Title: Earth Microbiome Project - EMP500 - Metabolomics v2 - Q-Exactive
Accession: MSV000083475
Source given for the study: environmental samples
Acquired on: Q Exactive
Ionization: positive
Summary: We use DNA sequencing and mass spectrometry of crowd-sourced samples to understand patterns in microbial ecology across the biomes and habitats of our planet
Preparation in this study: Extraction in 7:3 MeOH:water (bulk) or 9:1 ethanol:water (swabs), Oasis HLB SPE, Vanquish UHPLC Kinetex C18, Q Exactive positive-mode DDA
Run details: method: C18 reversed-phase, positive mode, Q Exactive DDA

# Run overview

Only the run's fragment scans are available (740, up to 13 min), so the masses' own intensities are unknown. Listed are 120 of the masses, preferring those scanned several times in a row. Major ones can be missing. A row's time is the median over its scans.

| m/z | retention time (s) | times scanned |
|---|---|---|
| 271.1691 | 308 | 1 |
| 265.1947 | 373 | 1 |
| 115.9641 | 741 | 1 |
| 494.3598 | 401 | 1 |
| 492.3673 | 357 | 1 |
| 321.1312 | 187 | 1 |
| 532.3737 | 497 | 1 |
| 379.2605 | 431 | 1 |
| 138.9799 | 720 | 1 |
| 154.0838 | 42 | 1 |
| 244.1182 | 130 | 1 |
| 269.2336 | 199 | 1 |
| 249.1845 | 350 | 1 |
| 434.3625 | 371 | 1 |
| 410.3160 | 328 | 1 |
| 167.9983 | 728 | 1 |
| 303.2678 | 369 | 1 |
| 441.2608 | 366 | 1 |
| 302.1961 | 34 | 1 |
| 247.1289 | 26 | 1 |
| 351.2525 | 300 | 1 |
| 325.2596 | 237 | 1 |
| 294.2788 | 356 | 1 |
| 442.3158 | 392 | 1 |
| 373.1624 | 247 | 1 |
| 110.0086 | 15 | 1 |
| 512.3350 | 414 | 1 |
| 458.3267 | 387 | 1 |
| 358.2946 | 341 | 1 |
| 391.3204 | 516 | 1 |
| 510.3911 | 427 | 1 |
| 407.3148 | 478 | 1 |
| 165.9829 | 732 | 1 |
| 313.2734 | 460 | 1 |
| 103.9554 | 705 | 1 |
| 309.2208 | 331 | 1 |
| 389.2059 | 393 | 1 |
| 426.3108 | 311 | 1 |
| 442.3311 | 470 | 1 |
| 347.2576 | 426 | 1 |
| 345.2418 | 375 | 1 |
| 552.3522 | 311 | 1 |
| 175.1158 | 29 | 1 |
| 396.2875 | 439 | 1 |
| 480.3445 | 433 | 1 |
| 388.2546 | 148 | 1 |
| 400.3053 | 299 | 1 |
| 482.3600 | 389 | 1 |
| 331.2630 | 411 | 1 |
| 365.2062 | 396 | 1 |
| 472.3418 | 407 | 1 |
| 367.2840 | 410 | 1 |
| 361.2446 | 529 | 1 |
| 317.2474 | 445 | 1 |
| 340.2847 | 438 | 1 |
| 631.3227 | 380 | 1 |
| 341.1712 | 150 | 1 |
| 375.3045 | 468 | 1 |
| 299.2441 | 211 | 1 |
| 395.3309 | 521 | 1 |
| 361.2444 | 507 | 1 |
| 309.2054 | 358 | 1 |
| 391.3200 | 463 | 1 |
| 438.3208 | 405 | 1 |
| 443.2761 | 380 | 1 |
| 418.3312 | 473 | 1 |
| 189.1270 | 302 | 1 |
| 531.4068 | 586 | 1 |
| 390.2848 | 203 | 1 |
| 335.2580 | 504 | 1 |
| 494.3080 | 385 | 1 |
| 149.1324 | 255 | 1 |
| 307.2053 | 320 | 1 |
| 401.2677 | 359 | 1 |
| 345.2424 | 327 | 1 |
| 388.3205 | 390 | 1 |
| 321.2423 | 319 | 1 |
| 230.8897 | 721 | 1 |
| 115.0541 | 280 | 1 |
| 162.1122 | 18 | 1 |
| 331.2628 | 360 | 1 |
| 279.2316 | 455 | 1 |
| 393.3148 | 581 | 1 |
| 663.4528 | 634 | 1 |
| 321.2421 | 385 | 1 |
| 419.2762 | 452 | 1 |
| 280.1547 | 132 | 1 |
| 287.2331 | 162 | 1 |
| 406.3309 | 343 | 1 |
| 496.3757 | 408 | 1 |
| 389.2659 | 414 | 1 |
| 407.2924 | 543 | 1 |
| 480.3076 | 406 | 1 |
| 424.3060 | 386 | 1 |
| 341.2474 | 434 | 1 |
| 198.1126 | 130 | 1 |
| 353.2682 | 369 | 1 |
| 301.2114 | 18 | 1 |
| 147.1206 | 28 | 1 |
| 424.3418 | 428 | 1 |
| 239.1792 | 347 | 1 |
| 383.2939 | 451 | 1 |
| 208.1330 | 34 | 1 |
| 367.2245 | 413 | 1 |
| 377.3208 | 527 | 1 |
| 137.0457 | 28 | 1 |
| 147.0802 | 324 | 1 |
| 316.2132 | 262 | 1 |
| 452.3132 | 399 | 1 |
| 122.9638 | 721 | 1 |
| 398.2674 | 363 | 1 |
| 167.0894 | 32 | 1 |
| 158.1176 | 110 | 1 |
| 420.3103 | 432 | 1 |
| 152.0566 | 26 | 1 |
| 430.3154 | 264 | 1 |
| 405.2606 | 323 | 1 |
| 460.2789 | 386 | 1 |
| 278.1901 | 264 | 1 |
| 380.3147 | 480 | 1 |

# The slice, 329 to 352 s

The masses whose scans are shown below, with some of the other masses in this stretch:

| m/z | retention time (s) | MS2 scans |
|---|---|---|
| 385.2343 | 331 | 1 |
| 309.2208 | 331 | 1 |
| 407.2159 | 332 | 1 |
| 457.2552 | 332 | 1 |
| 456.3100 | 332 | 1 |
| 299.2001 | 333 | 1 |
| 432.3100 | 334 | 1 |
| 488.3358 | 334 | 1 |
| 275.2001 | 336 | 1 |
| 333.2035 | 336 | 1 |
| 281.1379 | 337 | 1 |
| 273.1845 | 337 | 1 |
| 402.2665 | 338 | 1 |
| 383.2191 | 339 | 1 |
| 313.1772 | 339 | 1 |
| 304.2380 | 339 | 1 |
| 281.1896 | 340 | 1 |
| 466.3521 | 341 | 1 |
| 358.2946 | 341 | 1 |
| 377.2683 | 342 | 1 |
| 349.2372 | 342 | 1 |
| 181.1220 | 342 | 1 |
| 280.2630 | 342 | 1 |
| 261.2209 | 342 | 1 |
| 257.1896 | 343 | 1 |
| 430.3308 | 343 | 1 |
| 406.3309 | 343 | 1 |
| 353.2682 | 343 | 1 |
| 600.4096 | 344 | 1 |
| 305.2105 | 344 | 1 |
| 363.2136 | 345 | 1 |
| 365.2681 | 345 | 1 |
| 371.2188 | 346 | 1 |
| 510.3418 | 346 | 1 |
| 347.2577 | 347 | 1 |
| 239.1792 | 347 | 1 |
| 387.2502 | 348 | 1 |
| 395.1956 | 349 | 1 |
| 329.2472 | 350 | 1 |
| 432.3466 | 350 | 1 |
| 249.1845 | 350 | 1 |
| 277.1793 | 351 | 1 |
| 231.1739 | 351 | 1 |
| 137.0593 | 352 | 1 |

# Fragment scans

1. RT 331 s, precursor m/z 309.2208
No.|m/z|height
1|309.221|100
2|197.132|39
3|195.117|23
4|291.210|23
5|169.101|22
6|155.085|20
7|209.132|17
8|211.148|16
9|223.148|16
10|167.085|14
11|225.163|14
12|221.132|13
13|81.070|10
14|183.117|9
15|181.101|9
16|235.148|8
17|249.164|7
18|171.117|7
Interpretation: Composition C22H29O+; not identified further. Estimated probability 0.92.
Peak assignments: 81.070 C6H9+; 155.085 C12H11+; 167.085 C13H11+; 169.101 C13H13+; 171.117 C13H15+; 181.101 C14H13+; 183.117 C14H15+; 195.117 C15H15+; 197.132 C15H17+; 209.132 C16H17+; 211.148 C16H19+ (loss of C6H10O); 221.132 C17H17+ (loss of C5H12O); 223.148 C17H19+ (loss of C5H10O); 225.163 C17H21+ (loss of C5H8O); 235.148 C18H19+ (loss of C4H10O); 249.164 C19H21+ (loss of C3H8O); 291.210 C22H27+ (loss of H2O); 309.221 C22H29O+ precursor

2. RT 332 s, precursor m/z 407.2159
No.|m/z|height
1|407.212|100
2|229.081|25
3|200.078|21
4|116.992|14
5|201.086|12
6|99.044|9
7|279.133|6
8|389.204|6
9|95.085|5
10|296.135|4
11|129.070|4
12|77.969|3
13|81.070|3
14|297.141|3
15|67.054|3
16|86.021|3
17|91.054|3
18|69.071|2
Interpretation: Fragments with one fitting formula: 129.070 C10H9+, 99.044 C5H7O2+, 95.085 C7H11+, 91.054 C7H7+, 67.054 C5H7+.

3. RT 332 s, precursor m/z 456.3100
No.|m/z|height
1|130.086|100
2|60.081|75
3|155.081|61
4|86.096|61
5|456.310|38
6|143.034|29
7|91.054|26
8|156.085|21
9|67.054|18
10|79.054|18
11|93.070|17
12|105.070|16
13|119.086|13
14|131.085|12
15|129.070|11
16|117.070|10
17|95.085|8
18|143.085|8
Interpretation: Composition C28H42NO4+; not identified further. Estimated probability 0.91.
Peak assignments: 60.081 C3H10N+; 67.054 C5H7+; 79.054 C6H7+; 86.096 C5H12N+; 91.054 C7H7+; 93.070 C7H9+; 95.085 C7H11+; 105.070 C8H9+; 117.070 C9H9+; 119.086 C9H11+; 129.070 C10H9+; 130.086 C6H12NO2+; 131.085 C10H11+; 143.034 C6H7O4+; 143.085 C11H11+; 456.310 C28H42NO4+ precursor

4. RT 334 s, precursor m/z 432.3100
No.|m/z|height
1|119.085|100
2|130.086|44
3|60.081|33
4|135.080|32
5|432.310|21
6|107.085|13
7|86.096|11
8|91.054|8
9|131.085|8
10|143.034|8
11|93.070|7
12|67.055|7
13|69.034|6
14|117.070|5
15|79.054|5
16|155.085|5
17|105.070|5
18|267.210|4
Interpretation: Composition C26H42NO4+; not identified further. Estimated probability 0.99.
Peak assignments: 60.081 C3H10N+; 67.055 C5H7+; 69.034 C4H5O+; 79.054 C6H7+; 86.096 C5H12N+; 91.054 C7H7+; 93.070 C7H9+; 105.070 C8H9+; 107.085 C8H11+; 117.070 C9H9+; 119.085 C9H11+; 130.086 C6H12NO2+; 131.085 C10H11+; 135.080 C9H11O+; 143.034 C6H7O4+; 155.085 C12H11+; 267.210 C20H27+; 432.310 C26H42NO4+ precursor

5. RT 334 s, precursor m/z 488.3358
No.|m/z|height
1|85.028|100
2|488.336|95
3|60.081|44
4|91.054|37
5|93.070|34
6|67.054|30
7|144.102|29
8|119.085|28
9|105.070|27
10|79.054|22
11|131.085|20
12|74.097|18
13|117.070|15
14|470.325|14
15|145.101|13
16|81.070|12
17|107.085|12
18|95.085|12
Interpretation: Composition C29H46NO5+; not identified further. Estimated probability 0.99. Likely class: Fatty Acyls.
Peak assignments: 60.081 C3H10N+; 67.054 C5H7+; 74.097 C4H12N+; 79.054 C6H7+; 81.070 C6H9+; 85.028 C4H5O2+; 91.054 C7H7+; 93.070 C7H9+; 95.085 C7H11+; 105.070 C8H9+; 107.085 C8H11+; 117.070 C9H9+; 119.085 C9H11+; 131.085 C10H11+; 144.102 C7H14NO2+; 145.101 C11H13+; 470.325 C29H44NO4+ (loss of H2O); 488.336 C29H46NO5+ precursor

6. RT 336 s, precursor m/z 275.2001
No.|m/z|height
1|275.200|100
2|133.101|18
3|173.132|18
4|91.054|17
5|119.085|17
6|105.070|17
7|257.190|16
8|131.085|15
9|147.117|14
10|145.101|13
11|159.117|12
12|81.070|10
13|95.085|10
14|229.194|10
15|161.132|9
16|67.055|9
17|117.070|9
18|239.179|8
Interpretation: Composition C18H27O2+; not identified further. Estimated probability 1.00. Likely class: Fatty Acyls.
Peak assignments: 67.055 C5H7+; 81.070 C6H9+; 91.054 C7H7+; 95.085 C7H11+; 105.070 C8H9+; 117.070 C9H9+; 119.085 C9H11+; 131.085 C10H11+; 133.101 C10H13+; 145.101 C11H13+; 147.117 C11H15+; 159.117 C12H15+; 161.132 C12H17+; 173.132 C13H17+; 229.194 C17H25+ (loss of CH2O2); 239.179 C18H23+ (loss of 2 H2O); 257.190 C18H25O+ (loss of H2O); 275.200 C18H27O2+ precursor

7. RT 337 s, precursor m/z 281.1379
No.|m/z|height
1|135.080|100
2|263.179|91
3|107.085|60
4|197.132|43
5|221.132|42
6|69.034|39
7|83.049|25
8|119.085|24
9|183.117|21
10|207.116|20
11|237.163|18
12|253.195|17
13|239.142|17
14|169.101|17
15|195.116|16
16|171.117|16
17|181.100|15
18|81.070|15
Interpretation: Composition C15H21O5+; not identified further. Estimated probability 0.98.
Peak assignments: 69.034 C4H5O+; 81.070 C6H9+; 83.049 C5H7O+; 107.085 C8H11+; 119.085 C9H11+; 135.080 C9H11O+; 169.101 C13H13+; 171.117 C13H15+; 181.100 C14H13+; 183.117 C14H15+

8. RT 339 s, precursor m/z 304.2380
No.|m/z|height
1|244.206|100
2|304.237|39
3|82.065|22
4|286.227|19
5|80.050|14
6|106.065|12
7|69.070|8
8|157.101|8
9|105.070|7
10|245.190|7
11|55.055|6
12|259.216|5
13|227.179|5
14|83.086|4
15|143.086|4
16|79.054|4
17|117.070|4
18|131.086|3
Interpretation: Ion C18H30N3O+, likely [M+H]+ of C18H29N3O; structure open. Estimated probability 0.89.
Peak assignments: 55.055 C4H7+; 69.070 C5H9+; 80.050 C5H6N+; 82.065 C5H8N+; 83.086 C6H11+; 105.070 C8H9+; 106.065 C7H8N+; 143.086 C11H11+; 157.101 C12H13+; 227.179 C17H23+ (loss of CH7N3O); 244.206 C17H26N+ (loss of CH4N2O); 245.190 C17H25O+ (loss of CH5N3); 259.216 C17H27N2+ (loss of CH3NO); 286.227 C18H28N3+ (loss of H2O); 304.237 C18H30N3O+ precursor

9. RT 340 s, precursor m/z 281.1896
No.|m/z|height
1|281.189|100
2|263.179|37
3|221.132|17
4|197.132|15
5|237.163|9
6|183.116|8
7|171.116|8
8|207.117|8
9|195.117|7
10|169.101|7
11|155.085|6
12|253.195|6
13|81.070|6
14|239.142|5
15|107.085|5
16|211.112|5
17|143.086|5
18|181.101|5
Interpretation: Composition C20H25O+; not identified further. Estimated probability 0.99.
Peak assignments: 81.070 C6H9+; 107.085 C8H11+; 143.086 C11H11+; 155.085 C12H11+; 169.101 C13H13+; 171.116 C13H15+; 181.101 C14H13+; 183.116 C14H15+ (loss of C6H10O); 195.117 C15H15+ (loss of C5H10O); 197.132 C15H17+ (loss of C5H8O); 207.117 C16H15+ (loss of C4H10O); 211.112 C15H15O+ (loss of C5H10); 221.132 C17H17+ (loss of C3H8O); 237.163 C18H21+ (loss of C2H4O); 239.142 C17H19O+ (loss of C3H6); 253.195 C19H25+ (loss of CO); 263.179 C20H23+ (loss of H2O); 281.189 C20H25O+ precursor

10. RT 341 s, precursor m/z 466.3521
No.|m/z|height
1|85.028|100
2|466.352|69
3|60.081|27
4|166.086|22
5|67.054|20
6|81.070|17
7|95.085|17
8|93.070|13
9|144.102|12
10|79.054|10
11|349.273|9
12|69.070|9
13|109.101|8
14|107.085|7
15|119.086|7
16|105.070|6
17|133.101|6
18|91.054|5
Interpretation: Lipid: CAR 20:3;O (C27H47NO5, [M+H]+). Only the carbons, unsaturation and extra oxygens of the chain are known.
Peak assignments: 60.081 C3H10N+; 67.054 C5H7+; 69.070 C5H9+; 79.054 C6H7+; 81.070 C6H9+; 85.028 C4H5O2+; 91.054 C7H7+; 93.070 C7H9+; 95.085 C7H11+; 105.070 C8H9+; 107.085 C8H11+; 109.101 C8H13+; 119.086 C9H11+; 133.101 C10H13+; 144.102 C7H14NO2+; 166.086 C9H12NO2+; 349.273 C22H37O3+; 466.352 C27H48NO5+ precursor

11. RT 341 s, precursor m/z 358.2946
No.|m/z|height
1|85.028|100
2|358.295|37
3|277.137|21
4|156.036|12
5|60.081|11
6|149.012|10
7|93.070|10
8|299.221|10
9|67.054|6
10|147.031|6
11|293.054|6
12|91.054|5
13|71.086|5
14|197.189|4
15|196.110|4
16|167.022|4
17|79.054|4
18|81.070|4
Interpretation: [M+H]+ of CAR 13:0, C20H39NO4 (rule-based lipid annotation).
Peak assignments: 60.081 C3H10N+; 67.054 C5H7+; 71.086 C5H11+; 79.054 C6H7+; 81.070 C6H9+; 85.028 C4H5O2+; 91.054 C7H7+; 93.070 C7H9+; 197.189 C13H25O+; 299.221 C17H31O4+ (loss of C3H9N); 358.295 C20H40NO4+ precursor

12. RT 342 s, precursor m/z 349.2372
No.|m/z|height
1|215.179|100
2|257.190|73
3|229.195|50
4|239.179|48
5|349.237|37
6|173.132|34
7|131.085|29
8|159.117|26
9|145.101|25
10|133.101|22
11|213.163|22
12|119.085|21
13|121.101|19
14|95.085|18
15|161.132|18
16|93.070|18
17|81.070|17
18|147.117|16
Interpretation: Composition C21H33O4+; not identified further. Estimated probability 1.00.
Peak assignments: 81.070 C6H9+; 93.070 C7H9+; 95.085 C7H11+; 119.085 C9H11+; 121.101 C9H13+; 131.085 C10H11+; 133.101 C10H13+; 145.101 C11H13+; 147.117 C11H15+; 159.117 C12H15+; 161.132 C12H17+; 173.132 C13H17+; 213.163 C16H21+; 215.179 C16H23+; 229.195 C17H25+; 239.179 C18H23+; 257.190 C18H25O+ (loss of C3H8O3); 349.237 C21H33O4+ precursor

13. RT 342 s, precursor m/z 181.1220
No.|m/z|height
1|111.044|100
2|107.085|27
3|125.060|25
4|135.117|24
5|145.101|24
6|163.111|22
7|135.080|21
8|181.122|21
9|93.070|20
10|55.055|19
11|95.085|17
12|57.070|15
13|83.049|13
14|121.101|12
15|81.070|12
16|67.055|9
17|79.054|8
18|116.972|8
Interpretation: Ion C11H17O2+, likely [M+H]+ of C11H16O2; structure open. Estimated probability 0.85.
Peak assignments: 55.055 C4H7+; 57.070 C4H9+; 67.055 C5H7+; 79.054 C6H7+; 81.070 C6H9+; 83.049 C5H7O+ (loss of C6H10O); 93.070 C7H9+ (loss of C4H8O2); 95.085 C7H11+ (loss of C4H6O2); 107.085 C8H11+ (loss of C3H6O2); 111.044 C6H7O2+ (loss of C5H10); 121.101 C9H13+ (loss of C2H4O2); 125.060 C7H9O2+ (loss of C4H8); 135.080 C9H11O+ (loss of C2H6O); 135.117 C10H15+ (loss of CH2O2); 145.101 C11H13+ (loss of 2 H2O); 163.111 C11H15O+ (loss of H2O); 181.122 C11H17O2+ precursor

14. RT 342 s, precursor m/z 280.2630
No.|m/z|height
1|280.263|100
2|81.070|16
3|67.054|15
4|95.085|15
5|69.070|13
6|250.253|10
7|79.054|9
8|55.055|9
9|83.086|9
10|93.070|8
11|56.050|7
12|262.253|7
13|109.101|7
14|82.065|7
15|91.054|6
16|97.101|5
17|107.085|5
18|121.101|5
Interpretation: Composition C18H34NO+; not identified further. Estimated probability 0.99.
Peak assignments: 55.055 C4H7+; 56.050 C3H6N+; 67.054 C5H7+; 69.070 C5H9+; 79.054 C6H7+; 81.070 C6H9+; 82.065 C5H8N+; 83.086 C6H11+; 91.054 C7H7+; 93.070 C7H9+; 95.085 C7H11+; 97.101 C7H13+; 107.085 C8H11+; 109.101 C8H13+; 121.101 C9H13+; 250.253 C17H32N+ (loss of CH2O); 262.253 C18H32N+ (loss of H2O); 280.263 C18H34NO+ precursor

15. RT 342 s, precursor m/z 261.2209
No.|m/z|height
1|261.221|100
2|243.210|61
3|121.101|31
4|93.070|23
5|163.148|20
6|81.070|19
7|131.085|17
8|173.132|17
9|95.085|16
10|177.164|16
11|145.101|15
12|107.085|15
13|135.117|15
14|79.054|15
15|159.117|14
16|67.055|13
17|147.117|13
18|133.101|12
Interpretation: Composition C18H29O+; not identified further. Estimated probability 1.00. Likely class: Fatty Acyls.
Peak assignments: 67.055 C5H7+; 79.054 C6H7+; 81.070 C6H9+; 93.070 C7H9+; 95.085 C7H11+; 107.085 C8H11+; 121.101 C9H13+; 131.085 C10H11+; 133.101 C10H13+; 135.117 C10H15+; 145.101 C11H13+; 147.117 C11H15+; 159.117 C12H15+; 163.148 C12H19+ (loss of C6H10O); 173.132 C13H17+ (loss of C5H12O); 177.164 C13H21+ (loss of C5H8O); 243.210 C18H27+ (loss of H2O); 261.221 C18H29O+ precursor

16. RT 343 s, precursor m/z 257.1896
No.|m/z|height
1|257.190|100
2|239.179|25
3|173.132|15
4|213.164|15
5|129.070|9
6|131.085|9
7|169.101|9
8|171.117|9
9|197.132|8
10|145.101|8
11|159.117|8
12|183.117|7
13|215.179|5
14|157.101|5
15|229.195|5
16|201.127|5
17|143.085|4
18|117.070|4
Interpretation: Composition C18H25O+; not identified further. Estimated probability 1.00.
Peak assignments: 117.070 C9H9+; 129.070 C10H9+; 131.085 C10H11+; 143.085 C11H11+; 145.101 C11H13+; 157.101 C12H13+; 159.117 C12H15+ (loss of C6H10O); 169.101 C13H13+ (loss of C5H12O); 171.117 C13H15+ (loss of C5H10O); 173.132 C13H17+ (loss of C5H8O); 183.117 C14H15+ (loss of C4H10O); 197.132 C15H17+ (loss of C3H8O); 201.127 C14H17O+ (loss of C4H8); 213.164 C16H21+ (loss of C2H4O); 215.179 C16H23+ (loss of C2H2O); 229.195 C17H25+ (loss of CO); 239.179 C18H23+ (loss of H2O); 257.190 C18H25O+ precursor

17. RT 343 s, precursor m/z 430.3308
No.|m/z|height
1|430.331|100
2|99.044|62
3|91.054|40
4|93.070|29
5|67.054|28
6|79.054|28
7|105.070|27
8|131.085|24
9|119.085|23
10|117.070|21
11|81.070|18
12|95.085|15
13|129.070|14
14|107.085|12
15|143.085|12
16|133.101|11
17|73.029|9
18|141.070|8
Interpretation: Composition C27H44NO3+; not identified further. Estimated probability 0.97.
Peak assignments: 67.054 C5H7+; 73.029 C3H5O2+; 79.054 C6H7+; 81.070 C6H9+; 91.054 C7H7+; 93.070 C7H9+; 95.085 C7H11+; 99.044 C5H7O2+; 105.070 C8H9+; 107.085 C8H11+; 117.070 C9H9+; 119.085 C9H11+; 129.070 C10H9+; 131.085 C10H11+; 133.101 C10H13+; 141.070 C11H9+; 143.085 C11H11+; 430.331 C27H44NO3+ precursor

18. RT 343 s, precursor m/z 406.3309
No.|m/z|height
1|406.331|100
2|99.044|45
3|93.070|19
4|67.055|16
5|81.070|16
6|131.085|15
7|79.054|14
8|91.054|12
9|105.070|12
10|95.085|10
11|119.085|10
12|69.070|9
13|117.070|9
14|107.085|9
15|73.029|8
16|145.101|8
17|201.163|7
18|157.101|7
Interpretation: Ion formula probably C25H44NO3+. Estimated probability 0.54.
Peak assignments: 67.055 C5H7+; 69.070 C5H9+; 73.029 C3H5O2+; 79.054 C6H7+; 81.070 C6H9+; 91.054 C7H7+; 93.070 C7H9+; 95.085 C7H11+; 99.044 C5H7O2+; 105.070 C8H9+; 107.085 C8H11+; 117.070 C9H9+; 119.085 C9H11+; 131.085 C10H11+; 145.101 C11H13+; 157.101 C12H13+; 201.163 C15H21+; 406.331 C25H44NO3+ precursor

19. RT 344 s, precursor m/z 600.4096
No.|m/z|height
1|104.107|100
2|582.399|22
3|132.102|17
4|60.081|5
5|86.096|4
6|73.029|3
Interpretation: Best formula C32H57NO9 as [M+H]+; not identified further.
Peak assignments: 60.081 C3H10N+; 86.096 C5H12N+; 104.107 C5H14NO+; 132.102 C6H14NO2+; 582.399 C32H56NO8+ (loss of H2O)

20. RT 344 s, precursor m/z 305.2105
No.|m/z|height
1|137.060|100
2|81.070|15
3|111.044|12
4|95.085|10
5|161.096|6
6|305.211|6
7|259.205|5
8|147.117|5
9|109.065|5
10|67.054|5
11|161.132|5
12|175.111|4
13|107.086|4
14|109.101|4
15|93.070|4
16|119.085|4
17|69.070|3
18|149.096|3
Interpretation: Composition C19H29O3+; not identified further. Estimated probability 0.98.
Peak assignments: 67.054 C5H7+; 81.070 C6H9+; 95.085 C7H11+; 107.086 C8H11+; 109.065 C7H9O+; 111.044 C6H7O2+; 137.060 C8H9O2+; 147.117 C11H15+; 161.096 C11H13O+; 161.132 C12H17+; 175.111 C12H15O+; 259.205 C18H27O+ (loss of CH2O2); 305.211 C19H29O3+ precursor

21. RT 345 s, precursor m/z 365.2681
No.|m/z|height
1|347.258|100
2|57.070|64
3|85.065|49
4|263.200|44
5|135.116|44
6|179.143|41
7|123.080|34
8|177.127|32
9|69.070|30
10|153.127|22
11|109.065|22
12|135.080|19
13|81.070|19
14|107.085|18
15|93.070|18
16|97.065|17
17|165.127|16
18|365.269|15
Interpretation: Composition C22H37O4+; not identified further. Estimated probability 0.99.
Peak assignments: 57.070 C4H9+; 69.070 C5H9+; 81.070 C6H9+; 85.065 C5H9O+; 93.070 C7H9+; 97.065 C6H9O+; 107.085 C8H11+; 109.065 C7H9O+; 123.080 C8H11O+; 135.080 C9H11O+; 135.116 C10H15+; 153.127 C10H17O+; 165.127 C11H17O+; 177.127 C12H17O+; 179.143 C12H19O+; 263.200 C17H27O2+; 347.258 C22H35O3+ (loss of H2O); 365.269 C22H37O4+ precursor

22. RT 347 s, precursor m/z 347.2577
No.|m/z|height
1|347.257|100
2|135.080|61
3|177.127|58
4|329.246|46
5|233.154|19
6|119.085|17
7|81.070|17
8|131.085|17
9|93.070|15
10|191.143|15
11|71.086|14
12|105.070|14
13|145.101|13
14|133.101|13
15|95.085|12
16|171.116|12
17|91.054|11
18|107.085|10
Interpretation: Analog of 8-[3-oxo-2-[(E)-pent-2-enyl]cyclopenten-1-yl]octanoic acid (CCC=CCC1=C(CCCCCCCC(=O)O)CCC1=O); mass difference +54.0470, +C4H6. 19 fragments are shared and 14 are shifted. Formula C22H34O3, [M+H]+. The formula is firmer than the structure.
Peak assignments: 81.070 C6H9+; 91.054 C7H7+; 93.070 C7H9+; 95.085 C7H11+; 105.070 C8H9+; 107.085 C8H11+; 119.085 C9H11+; 131.085 C10H11+; 133.101 C10H13+; 135.080 C9H11O+; 145.101 C11H13+; 171.116 C13H15+; 177.127 C12H17O+; 191.143 C13H19O+; 233.154 C15H21O2+; 329.246 C22H33O2+ (loss of H2O); 347.257 C22H35O3+ precursor

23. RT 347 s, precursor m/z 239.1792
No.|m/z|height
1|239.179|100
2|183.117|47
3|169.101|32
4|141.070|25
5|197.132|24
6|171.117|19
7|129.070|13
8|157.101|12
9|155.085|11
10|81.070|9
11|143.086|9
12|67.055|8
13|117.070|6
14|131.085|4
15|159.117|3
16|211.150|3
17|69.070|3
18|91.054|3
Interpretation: Composition C18H23+; not identified further. Estimated probability 0.98.
Peak assignments: 67.055 C5H7+; 69.070 C5H9+; 81.070 C6H9+; 91.054 C7H7+; 117.070 C9H9+; 129.070 C10H9+; 131.085 C10H11+; 141.070 C11H9+ (loss of C7H14); 143.086 C11H11+ (loss of C7H12); 155.085 C12H11+ (loss of C6H12); 157.101 C12H13+ (loss of C6H10); 159.117 C12H15+ (loss of C6H8); 169.101 C13H13+ (loss of C5H10); 171.117 C13H15+ (loss of C5H8); 183.117 C14H15+ (loss of C4H8); 197.132 C15H17+ (loss of C3H6); 239.179 C18H23+ precursor

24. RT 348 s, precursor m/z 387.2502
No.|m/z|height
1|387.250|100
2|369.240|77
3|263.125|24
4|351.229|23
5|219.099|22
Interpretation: Composition C22H36NaO4+; not identified further. Estimated probability 0.99.
Peak assignments: 219.099 C11H16NaO3+; 263.125 C13H20NaO4+; 369.240 C22H34NaO3+ (loss of H2O); 387.250 C22H36NaO4+ precursor
Chance of each structure for C22H36O4 [M+Na]+: Ciprostene (calcium salt), CCCCCC(O)C=CC1C(O)CC2(C)CC(=CCCCC(=O)O)CC12, p=14%; something else, p=86%

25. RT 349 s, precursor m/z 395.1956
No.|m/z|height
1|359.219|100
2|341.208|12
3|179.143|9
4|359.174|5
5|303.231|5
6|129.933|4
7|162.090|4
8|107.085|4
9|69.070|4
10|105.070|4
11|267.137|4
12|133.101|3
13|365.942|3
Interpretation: Ion C20H33ClNaO4+, likely [M+Na]+ of C20H33ClO4; structure open. Estimated probability 0.91.
Peak assignments: 179.143 C12H19O+; 303.231 C20H31O2+; 359.219 C20H32NaO4+ (loss of HCl)

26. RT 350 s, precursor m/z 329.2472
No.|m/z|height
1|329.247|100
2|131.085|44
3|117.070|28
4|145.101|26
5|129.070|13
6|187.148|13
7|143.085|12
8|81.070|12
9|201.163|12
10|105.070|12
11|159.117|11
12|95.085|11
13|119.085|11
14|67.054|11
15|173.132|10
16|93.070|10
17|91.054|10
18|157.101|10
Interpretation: Appears at about the same time as scan 22, and the two masses fit one molecule, C22H34O3, as [M+H]+ there and [M+H-H2O]+ here. The ion is then C22H33O2+.
Peak assignments: 67.054 C5H7+; 81.070 C6H9+; 91.054 C7H7+; 93.070 C7H9+; 95.085 C7H11+; 105.070 C8H9+; 117.070 C9H9+; 119.085 C9H11+; 129.070 C10H9+; 131.085 C10H11+; 143.085 C11H11+; 145.101 C11H13+; 157.101 C12H13+; 159.117 C12H15+; 173.132 C13H17+; 187.148 C14H19+; 201.163 C15H21+; 329.247 C22H33O2+ precursor

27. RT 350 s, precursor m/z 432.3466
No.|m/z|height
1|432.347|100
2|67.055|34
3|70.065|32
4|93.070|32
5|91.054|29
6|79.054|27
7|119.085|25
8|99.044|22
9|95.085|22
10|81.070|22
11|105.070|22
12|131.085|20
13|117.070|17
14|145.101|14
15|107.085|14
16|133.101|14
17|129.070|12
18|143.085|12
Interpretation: Composition C27H46NO3+; not identified further. Estimated probability 0.94.
Peak assignments: 67.055 C5H7+; 70.065 C4H8N+; 79.054 C6H7+; 81.070 C6H9+; 91.054 C7H7+; 93.070 C7H9+; 95.085 C7H11+; 99.044 C5H7O2+; 105.070 C8H9+; 107.085 C8H11+; 117.070 C9H9+; 119.085 C9H11+; 129.070 C10H9+; 131.085 C10H11+; 133.101 C10H13+; 143.085 C11H11+; 145.101 C11H13+; 432.347 C27H46NO3+ precursor

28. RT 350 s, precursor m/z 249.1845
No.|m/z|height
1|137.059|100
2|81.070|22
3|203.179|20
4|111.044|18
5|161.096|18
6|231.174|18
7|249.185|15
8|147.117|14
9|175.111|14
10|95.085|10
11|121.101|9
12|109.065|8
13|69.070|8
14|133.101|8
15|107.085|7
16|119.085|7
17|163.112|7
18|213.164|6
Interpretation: Composition C16H25O2+; not identified further. Estimated probability 0.99.
Peak assignments: 69.070 C5H9+; 81.070 C6H9+; 95.085 C7H11+; 107.085 C8H11+; 109.065 C7H9O+; 111.044 C6H7O2+; 119.085 C9H11+; 121.101 C9H13+; 133.101 C10H13+; 137.059 C8H9O2+; 147.117 C11H15+; 161.096 C11H13O+ (loss of C5H12O); 163.112 C11H15O+ (loss of C5H10O); 175.111 C12H15O+ (loss of C4H10O); 203.179 C15H23+ (loss of CH2O2); 213.164 C16H21+ (loss of 2 H2O); 231.174 C16H23O+ (loss of H2O); 249.185 C16H25O2+ precursor

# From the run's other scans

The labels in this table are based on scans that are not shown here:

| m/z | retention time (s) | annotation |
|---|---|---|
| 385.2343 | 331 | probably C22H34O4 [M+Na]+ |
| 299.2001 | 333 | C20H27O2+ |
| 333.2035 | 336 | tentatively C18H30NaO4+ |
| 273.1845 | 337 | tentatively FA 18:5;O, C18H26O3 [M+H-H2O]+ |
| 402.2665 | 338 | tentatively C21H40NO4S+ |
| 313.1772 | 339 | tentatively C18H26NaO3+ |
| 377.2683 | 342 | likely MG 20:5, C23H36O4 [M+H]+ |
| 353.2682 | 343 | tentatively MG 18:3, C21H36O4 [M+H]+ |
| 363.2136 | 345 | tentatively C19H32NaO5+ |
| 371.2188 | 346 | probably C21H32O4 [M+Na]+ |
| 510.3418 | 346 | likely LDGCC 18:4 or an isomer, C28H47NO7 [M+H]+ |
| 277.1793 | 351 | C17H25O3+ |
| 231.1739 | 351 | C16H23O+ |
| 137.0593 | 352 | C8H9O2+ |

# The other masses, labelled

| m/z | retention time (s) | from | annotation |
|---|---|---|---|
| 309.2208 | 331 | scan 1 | C22H29O+ |
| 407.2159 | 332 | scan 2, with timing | probably [M+2Na-H]+ of the molecule that gives 385.2343 (C22H34O4) |
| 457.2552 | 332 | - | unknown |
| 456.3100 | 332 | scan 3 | C28H42NO4+ |
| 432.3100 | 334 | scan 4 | C26H42NO4+ |
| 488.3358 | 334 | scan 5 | C29H46NO5+ |
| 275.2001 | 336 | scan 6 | C18H27O2+ |
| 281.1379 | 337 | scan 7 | C15H21O5+ |
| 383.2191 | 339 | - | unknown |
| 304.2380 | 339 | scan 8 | probably C18H29N3O [M+H]+ |
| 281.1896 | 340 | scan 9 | C20H25O+ |
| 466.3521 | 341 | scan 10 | CAR 20:3;O, C27H47NO5 [M+H]+ |
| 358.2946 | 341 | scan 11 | CAR 13:0, C20H39NO4 [M+H]+ |
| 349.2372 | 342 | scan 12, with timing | probably [M+H]+ of the molecule that gives 371.2188 (C21H32O4) |
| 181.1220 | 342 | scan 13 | probably C11H16O2 [M+H]+ |
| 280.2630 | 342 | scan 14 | C18H34NO+ |
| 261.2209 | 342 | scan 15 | C18H29O+ |
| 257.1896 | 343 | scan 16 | C18H25O+ |
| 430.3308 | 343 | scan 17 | C27H44NO3+ |
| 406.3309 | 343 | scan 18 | tentatively C25H44NO3+ |
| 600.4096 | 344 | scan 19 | probably C32H57NO9 [M+H]+ |
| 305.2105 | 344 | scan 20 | C19H29O3+ |
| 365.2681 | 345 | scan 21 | C22H37O4+ |
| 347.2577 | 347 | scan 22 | probably C22H34O3 [M+H]+ |
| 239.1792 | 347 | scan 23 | C18H23+ |
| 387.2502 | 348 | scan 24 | C22H36NaO4+ |
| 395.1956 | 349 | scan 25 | probably C20H33ClO4 [M+Na]+ |
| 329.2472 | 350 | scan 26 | C22H33O2+ |
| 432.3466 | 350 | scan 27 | C27H46NO3+ |
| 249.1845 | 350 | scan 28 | C16H25O2+ |

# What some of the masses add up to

- At 331 s, 2 masses probably come from one molecule, C22H34O4: 385.2343 [M+Na]+ and 407.2159 [M+2Na-H]+.
- At 346 s, 2 masses probably come from one molecule, C21H32O4: 371.2188 [M+Na]+ and 349.2372 [M+H]+.